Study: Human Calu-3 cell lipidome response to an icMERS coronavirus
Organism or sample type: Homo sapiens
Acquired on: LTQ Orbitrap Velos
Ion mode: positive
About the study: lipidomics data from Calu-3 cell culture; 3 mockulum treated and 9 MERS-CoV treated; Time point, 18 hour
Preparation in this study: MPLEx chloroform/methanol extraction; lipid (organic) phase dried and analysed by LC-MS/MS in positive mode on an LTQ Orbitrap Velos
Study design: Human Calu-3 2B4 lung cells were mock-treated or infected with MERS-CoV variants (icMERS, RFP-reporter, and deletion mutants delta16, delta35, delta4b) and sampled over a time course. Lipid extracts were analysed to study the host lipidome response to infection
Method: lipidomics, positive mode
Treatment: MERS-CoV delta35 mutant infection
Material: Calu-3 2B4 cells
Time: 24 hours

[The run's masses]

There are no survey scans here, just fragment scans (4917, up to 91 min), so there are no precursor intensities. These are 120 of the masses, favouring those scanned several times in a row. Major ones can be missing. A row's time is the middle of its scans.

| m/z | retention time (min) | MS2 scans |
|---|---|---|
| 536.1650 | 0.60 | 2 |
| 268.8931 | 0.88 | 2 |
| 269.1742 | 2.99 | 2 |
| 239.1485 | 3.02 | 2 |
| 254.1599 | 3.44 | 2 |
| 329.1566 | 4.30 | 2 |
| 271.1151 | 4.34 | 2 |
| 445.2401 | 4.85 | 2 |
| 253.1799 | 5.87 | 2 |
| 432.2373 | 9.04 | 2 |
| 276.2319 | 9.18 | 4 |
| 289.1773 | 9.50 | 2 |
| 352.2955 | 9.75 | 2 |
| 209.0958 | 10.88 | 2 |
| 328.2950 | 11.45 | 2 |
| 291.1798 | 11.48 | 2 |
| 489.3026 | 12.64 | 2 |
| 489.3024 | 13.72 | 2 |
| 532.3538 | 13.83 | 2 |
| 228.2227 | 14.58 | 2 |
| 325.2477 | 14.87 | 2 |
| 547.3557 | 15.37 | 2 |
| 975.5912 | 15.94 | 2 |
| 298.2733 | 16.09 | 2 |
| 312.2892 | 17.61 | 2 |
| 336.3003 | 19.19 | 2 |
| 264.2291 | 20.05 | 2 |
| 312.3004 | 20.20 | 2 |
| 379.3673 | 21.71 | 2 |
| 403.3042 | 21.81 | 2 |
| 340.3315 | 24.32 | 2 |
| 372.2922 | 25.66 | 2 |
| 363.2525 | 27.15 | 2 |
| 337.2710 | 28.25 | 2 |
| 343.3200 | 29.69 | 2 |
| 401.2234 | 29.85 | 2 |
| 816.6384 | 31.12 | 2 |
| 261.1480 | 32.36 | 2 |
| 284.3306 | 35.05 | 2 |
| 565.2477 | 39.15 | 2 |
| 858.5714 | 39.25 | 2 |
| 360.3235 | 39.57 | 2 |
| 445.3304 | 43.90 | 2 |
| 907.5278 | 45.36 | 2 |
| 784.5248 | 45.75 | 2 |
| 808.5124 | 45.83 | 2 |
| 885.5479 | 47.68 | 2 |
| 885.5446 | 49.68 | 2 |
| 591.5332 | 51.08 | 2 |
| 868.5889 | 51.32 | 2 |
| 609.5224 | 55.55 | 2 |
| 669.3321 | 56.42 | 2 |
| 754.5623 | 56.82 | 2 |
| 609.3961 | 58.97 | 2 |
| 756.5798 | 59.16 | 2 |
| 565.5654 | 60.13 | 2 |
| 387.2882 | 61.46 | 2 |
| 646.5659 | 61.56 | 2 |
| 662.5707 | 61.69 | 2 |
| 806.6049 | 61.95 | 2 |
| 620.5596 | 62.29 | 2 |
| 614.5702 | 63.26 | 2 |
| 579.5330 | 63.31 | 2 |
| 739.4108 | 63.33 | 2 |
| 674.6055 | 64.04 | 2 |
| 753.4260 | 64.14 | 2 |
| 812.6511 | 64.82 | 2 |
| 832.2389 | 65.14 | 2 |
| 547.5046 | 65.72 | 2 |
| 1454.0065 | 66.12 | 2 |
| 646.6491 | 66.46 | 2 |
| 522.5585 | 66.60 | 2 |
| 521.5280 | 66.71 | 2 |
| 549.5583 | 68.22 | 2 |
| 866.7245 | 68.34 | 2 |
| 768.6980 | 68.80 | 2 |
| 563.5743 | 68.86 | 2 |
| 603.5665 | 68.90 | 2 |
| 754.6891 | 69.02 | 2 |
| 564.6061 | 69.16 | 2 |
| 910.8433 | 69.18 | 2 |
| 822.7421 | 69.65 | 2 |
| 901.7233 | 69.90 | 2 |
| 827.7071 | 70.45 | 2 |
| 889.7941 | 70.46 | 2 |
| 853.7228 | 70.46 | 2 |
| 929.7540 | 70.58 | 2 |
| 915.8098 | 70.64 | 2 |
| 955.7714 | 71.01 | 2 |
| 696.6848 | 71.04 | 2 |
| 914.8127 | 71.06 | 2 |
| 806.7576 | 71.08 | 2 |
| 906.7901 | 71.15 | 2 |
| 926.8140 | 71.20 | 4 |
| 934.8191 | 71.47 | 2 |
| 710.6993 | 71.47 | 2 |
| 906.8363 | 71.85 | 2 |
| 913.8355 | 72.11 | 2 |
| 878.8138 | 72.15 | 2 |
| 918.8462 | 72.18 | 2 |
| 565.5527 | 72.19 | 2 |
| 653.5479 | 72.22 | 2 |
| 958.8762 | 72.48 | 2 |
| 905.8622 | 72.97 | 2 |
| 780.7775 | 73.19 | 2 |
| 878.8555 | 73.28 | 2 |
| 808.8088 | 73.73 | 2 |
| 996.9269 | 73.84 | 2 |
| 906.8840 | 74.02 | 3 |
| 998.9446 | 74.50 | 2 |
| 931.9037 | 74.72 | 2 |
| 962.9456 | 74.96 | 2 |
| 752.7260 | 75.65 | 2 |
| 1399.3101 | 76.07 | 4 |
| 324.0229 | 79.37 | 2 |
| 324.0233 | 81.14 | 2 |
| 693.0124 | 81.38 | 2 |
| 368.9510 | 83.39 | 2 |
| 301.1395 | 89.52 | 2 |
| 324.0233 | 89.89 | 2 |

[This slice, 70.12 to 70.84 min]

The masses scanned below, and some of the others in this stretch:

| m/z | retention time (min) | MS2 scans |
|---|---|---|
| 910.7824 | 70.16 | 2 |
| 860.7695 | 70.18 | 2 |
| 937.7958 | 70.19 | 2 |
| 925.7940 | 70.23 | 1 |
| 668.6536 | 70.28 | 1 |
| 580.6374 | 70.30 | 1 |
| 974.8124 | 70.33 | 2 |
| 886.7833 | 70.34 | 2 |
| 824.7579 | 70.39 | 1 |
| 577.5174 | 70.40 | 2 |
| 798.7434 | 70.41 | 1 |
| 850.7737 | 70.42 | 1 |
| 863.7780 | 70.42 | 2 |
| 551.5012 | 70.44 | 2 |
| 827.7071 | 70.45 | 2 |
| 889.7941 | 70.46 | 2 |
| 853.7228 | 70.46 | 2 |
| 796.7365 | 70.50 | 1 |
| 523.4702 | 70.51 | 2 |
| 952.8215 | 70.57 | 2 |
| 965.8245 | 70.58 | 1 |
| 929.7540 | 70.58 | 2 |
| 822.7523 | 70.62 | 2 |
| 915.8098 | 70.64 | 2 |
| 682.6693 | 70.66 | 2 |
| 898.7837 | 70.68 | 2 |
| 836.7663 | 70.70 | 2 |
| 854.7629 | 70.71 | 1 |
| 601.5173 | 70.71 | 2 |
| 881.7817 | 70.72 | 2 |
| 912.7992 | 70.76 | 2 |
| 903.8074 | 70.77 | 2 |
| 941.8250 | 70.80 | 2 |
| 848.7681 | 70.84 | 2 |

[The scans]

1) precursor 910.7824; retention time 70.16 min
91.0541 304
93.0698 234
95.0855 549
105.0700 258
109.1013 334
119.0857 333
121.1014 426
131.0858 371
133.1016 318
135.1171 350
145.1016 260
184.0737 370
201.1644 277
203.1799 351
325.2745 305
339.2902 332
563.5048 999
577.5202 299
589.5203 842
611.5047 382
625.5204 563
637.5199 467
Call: Lipid: TG 55:6 (C58H100O6, [M+NH4]+). Sum composition; the individual chains are not resolved.
Fragment ions:
637.5199: C42H69O4+
625.5204: C41H69O4+
611.5047: C40H67O4+
589.5203: C38H69O4+
577.5202: C37H69O4+
563.5048: C36H67O4+
339.2902: C21H39O3+
325.2745: C20H37O3+
203.1799: C15H23+
201.1644: C15H21+
145.1016: C11H13+
135.1171: C10H15+
133.1016: C10H13+
131.0858: C10H11+
121.1014: C9H13+
119.0857: C9H11+
109.1013: C8H13+
105.0700: C8H9+
95.0855: C7H11+
93.0698: C7H9+
91.0541: C7H7+

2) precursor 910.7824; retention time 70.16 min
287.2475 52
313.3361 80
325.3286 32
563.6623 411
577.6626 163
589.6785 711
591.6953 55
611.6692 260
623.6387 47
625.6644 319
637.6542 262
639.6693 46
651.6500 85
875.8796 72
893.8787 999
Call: Best ion formula, uncertain: C58H104NO6+.

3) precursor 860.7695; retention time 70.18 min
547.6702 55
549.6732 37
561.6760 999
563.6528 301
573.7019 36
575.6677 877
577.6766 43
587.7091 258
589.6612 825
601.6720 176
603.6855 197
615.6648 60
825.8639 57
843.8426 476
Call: Best ion formula, uncertain: C54H102NO6+. This scan alone may not settle the call.

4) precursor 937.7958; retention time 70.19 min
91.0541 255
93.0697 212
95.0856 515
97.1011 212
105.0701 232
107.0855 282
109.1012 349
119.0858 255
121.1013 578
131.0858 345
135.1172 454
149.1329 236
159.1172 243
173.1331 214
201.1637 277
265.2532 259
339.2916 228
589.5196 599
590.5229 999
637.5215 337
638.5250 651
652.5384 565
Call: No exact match. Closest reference: TG 57:7 ([M+NH4]+ 936.8015), shifted by +0.9952 (+N -CH). Formula C59H101NO6, [M+NH4]+. The formula is firmer than the structure.
Fragment ions:
637.5215: C42H69O4+
589.5196: C38H69O4+
339.2916: C24H37N+•
265.2532: C18H33O+
201.1637: C15H21+
173.1331: C13H17+
159.1172: C12H15+
149.1329: C11H17+
135.1172: C10H15+
131.0858: C10H11+
121.1013: C9H13+
119.0858: C9H11+
109.1012: C8H13+
107.0855: C8H11+
105.0701: C8H9+
97.1011: C7H13+
95.0856: C7H11+
93.0697: C7H9+
91.0541: C7H7+

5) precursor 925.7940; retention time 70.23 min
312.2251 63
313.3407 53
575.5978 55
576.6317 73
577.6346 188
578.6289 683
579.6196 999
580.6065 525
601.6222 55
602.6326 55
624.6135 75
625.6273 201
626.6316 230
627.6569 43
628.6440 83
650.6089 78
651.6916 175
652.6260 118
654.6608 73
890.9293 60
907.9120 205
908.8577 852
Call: Best ion formula, uncertain: C58H105N2O6+. Another ion of the same compound would help confirm this.

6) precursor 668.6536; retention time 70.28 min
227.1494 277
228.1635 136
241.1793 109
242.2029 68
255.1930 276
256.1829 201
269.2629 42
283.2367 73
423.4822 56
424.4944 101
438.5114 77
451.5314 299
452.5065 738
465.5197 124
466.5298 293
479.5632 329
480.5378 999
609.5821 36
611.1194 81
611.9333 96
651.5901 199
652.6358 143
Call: Ion formula C42H86NO4+; adduct and structure open. This scan alone may not settle the call.

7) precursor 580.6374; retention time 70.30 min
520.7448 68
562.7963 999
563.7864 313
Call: Likely inorganic or metal-containing ion. This scan alone may not settle the call.

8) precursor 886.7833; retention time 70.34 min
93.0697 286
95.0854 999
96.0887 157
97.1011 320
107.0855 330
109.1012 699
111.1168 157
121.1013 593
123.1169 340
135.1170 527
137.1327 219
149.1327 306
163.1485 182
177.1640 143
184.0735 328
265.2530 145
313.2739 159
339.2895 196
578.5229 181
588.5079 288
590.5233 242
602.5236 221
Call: Tentative: TG 53:4 (C56H100O6, [M+NH4]+). Only the total of carbons and double bonds is known.
Fragment ions:
339.2895: C21H39O3+
313.2739: C19H37O3+
265.2530: C18H33O+
163.1485: C12H19+
149.1327: C11H17+
137.1327: C10H17+
135.1170: C10H15+
123.1169: C9H15+
121.1013: C9H13+
111.1168: C8H15+
109.1012: C8H13+
107.0855: C8H11+
97.1011: C7H13+
95.0854: C7H11+
93.0697: C7H9+

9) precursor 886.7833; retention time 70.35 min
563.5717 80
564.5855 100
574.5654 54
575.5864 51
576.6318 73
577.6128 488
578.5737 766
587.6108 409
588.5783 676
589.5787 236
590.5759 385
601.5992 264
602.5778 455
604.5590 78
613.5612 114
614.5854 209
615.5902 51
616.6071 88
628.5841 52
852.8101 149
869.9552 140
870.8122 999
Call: Best ion formula, uncertain: C56H104NO6+.

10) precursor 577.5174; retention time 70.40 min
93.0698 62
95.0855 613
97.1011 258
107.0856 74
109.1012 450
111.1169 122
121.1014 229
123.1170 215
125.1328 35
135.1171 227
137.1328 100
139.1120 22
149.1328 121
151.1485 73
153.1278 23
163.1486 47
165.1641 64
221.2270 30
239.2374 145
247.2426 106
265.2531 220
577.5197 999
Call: Ion formula C37H69O4+; adduct and structure open. Likely class: Glycerolipids.
Fragment ions:
577.5197: precursor
265.2531: C18H33O+
247.2426: C18H31+
239.2374: C16H31O+
221.2270: C16H29+
165.1641: C12H21+
163.1486: C12H19+
151.1485: C11H19+
149.1328: C11H17+
137.1328: C10H17+
135.1171: C10H15+
125.1328: C9H17+
123.1170: C9H15+
121.1014: C9H13+
111.1169: C8H15+
109.1012: C8H13+
107.0856: C8H11+
97.1011: C7H13+
95.0855: C7H11+
93.0698: C7H9+

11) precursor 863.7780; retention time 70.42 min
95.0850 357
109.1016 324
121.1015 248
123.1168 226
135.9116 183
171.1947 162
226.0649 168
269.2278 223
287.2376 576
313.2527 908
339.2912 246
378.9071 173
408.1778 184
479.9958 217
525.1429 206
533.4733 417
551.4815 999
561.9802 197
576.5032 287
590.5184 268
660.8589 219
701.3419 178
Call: By mass alone: 123.1168 C9H15+, 121.1015 C9H13+, 109.1016 C8H13+, 95.0850 C7H11+. No confident formula. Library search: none.

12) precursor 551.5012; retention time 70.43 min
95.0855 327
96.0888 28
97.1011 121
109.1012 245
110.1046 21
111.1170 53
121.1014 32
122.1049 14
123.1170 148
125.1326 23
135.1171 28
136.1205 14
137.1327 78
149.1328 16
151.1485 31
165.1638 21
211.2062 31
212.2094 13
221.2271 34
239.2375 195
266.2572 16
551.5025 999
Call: Best ion formula, uncertain: C35H67O4+. This scan alone may not settle the call.
Fragment ions:
551.5025: precursor
239.2375: C16H31O+
221.2271: C16H29+
211.2062: C14H27O+
165.1638: C12H21+
151.1485: C11H19+
149.1328: C11H17+
137.1327: C10H17+
135.1171: C10H15+
125.1326: C9H17+
123.1170: C9H15+
121.1014: C9H13+
111.1170: C8H15+
109.1012: C8H13+
97.1011: C7H13+
95.0855: C7H11+

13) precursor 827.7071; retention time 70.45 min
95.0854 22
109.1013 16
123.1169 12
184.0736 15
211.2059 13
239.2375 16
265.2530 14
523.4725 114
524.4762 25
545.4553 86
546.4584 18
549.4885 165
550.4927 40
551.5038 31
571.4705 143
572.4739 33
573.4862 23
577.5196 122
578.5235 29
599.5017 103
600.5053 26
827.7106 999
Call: Ion C51H96NaO6+, likely [M+Na]+ of C51H96O6; structure open.
Fragment ions:
827.7106: precursor
599.5017: C37H68NaO4+
571.4705: C35H64NaO4+
265.2530: C18H33O+
239.2375: C16H31O+
211.2059: C14H27O+
123.1169: C9H15+
109.1013: C8H13+
95.0854: C7H11+

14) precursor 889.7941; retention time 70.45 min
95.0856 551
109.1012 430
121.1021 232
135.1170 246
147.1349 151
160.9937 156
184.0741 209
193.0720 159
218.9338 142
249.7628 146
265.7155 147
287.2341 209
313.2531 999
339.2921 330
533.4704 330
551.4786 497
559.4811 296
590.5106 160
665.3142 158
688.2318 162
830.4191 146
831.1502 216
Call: Best ion formula, uncertain: C55H105N2O6+. Another ion of the same compound would help confirm this.
Fragment ions:
551.4786: C33H63N2O4+
533.4704: C33H61N2O3+
339.2921: C24H37N+•
313.2531: C22H33O+
287.2341: C15H31N2O3+
135.1170: C10H15+
121.1021: C9H13+
109.1012: C8H13+
95.0856: C7H11+

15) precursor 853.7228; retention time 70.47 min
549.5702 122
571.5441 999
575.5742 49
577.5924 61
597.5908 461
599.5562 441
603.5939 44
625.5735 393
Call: Ion formula C53H98NaO6+; adduct and structure open. This scan alone may not settle the call.

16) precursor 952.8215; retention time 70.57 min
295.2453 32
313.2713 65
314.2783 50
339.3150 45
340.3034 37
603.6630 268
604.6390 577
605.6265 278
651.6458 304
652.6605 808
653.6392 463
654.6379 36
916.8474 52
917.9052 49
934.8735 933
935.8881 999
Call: Best ion formula, uncertain: C61H108NO6+. The selected precursor is its M+2 isotope peak.

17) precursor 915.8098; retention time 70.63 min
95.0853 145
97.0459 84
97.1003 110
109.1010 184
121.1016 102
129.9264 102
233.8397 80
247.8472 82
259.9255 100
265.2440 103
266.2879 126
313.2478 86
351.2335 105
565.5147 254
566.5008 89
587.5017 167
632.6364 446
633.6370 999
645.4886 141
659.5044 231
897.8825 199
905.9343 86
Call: Best ion formula, uncertain: C57H107N2O6+. Another ion of the same compound would help confirm this.
Fragment ions:
633.6370: C46H81+
632.6364: C42H82NO2+
351.2335: C24H31O2+
313.2478: C17H33N2O3+
121.1016: C9H13+
109.1010: C8H13+
95.0853: C7H11+

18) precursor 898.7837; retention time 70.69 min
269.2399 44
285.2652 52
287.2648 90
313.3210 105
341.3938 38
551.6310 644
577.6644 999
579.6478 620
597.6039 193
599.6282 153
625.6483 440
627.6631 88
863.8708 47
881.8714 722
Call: Ion C57H104NO6+, likely [M+NH4]+ of C57H100O6; structure open.

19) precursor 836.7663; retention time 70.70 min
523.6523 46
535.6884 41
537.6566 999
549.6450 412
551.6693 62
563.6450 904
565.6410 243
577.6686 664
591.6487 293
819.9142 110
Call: Ion formula C52H102NO6+; adduct and structure open. This scan alone may not settle the call.

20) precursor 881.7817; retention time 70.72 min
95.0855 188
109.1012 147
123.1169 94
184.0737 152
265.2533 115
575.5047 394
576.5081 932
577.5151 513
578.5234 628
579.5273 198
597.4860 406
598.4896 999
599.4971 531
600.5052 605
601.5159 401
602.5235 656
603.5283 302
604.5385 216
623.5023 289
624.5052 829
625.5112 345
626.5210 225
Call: By mass alone: 123.1169 C9H15+, 109.1012 C8H13+, 95.0855 C7H11+. No confident formula. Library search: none.

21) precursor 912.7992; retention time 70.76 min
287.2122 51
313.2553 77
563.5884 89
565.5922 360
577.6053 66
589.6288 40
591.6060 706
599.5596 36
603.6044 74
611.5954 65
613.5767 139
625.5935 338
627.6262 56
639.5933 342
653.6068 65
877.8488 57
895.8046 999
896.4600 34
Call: Best ion formula, uncertain: C58H106NO6+. This scan alone may not settle the call.
Fragment ions:
653.6068: C41H81O5+
639.5933: C40H79O5+
625.5935: C43H77O2+
613.5767: C38H77O5+
591.6060: C40H79O2+
589.6288: C41H81O+
565.5922: C38H77O2+

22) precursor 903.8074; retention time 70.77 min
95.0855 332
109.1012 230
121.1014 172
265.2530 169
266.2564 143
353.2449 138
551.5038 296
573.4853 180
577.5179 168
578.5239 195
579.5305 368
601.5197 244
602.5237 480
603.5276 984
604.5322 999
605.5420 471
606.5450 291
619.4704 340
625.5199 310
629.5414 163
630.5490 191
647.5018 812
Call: Best ion formula, uncertain: C56H107N2O6+. Another ion of the same compound would help confirm this.
Fragment ions:
630.5490: C40H72NO4+
629.5414: C40H71NO4+•
606.5450: C38H72NO4+
604.5322: C38H70NO4+
601.5197: C39H69O4+
573.4853: C32H65N2O6+
551.5038: C35H67O4+
353.2449: C19H33N2O4+
265.2530: C18H33O+
121.1014: C9H13+
109.1012: C8H13+
95.0855: C7H11+

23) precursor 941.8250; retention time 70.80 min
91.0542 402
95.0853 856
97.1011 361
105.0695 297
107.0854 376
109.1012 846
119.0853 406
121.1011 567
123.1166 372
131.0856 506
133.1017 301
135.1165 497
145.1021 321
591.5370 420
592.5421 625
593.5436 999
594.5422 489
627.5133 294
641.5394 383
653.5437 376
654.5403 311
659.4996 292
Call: Best ion formula, uncertain: C59H109N2O6+. Another ion of the same compound would help confirm this.
Fragment ions:
659.4996: C39H67N2O6+
641.5394: C41H71NO4+•
627.5133: C39H67N2O4+
593.5436: C40H69N2O+
591.5370: C38H71O4+
145.1021: C11H13+
135.1165: C10H15+
133.1017: C10H13+
131.0856: C10H11+
123.1166: C9H15+
121.1011: C9H13+
119.0853: C9H11+
109.1012: C8H13+
107.0854: C8H11+
105.0695: C8H9+
97.1011: C7H13+
95.0853: C7H11+
91.0542: C7H7+

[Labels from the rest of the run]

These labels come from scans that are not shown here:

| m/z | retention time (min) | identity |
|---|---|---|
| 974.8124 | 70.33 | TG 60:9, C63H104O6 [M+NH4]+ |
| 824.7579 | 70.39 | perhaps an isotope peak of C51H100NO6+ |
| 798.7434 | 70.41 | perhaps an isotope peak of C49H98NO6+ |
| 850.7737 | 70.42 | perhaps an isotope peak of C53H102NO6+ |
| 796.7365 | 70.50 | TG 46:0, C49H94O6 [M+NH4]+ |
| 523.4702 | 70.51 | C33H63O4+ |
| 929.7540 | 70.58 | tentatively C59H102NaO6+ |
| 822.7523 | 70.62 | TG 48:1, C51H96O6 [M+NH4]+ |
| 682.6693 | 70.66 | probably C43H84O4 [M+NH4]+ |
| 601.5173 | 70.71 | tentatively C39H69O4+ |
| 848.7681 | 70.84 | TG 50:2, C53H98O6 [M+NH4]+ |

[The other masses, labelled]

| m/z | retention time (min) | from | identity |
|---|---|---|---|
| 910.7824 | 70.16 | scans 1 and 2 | TG 55:6, C58H100O6 [M+NH4]+ |
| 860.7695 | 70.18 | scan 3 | tentatively C54H102NO6+ |
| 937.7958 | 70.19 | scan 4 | probably C59H101NO6 [M+NH4]+ |
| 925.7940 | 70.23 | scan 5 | tentatively C58H105N2O6+ |
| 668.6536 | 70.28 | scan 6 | probably C42H86NO4+ |
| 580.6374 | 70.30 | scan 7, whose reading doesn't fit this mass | unlabelled |
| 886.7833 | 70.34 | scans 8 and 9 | tentatively TG 53:4 or an isomer, C56H100O6 [M+NH4]+ |
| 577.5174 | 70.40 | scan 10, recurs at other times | C37H69O4+ (perhaps background, or a peak's tail) |
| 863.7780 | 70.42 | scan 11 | unlabelled |
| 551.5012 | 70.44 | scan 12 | tentatively C35H67O4+ |
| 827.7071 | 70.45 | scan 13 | probably C51H96O6 [M+Na]+ |
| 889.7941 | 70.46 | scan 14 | tentatively C55H105N2O6+ |
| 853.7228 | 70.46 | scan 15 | probably C53H98NaO6+ |
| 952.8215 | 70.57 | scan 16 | perhaps an isotope peak of C61H108NO6+ |
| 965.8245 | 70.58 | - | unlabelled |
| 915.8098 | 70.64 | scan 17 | tentatively C57H107N2O6+ |
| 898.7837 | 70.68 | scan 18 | probably C57H100O6 [M+NH4]+ |
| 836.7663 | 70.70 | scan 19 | probably C52H102NO6+ |
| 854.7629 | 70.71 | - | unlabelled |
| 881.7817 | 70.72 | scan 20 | unlabelled |
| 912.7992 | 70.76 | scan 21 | tentatively C58H106NO6+ |
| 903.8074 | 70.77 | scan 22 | tentatively C56H107N2O6+ |
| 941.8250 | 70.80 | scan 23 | tentatively C59H109N2O6+ |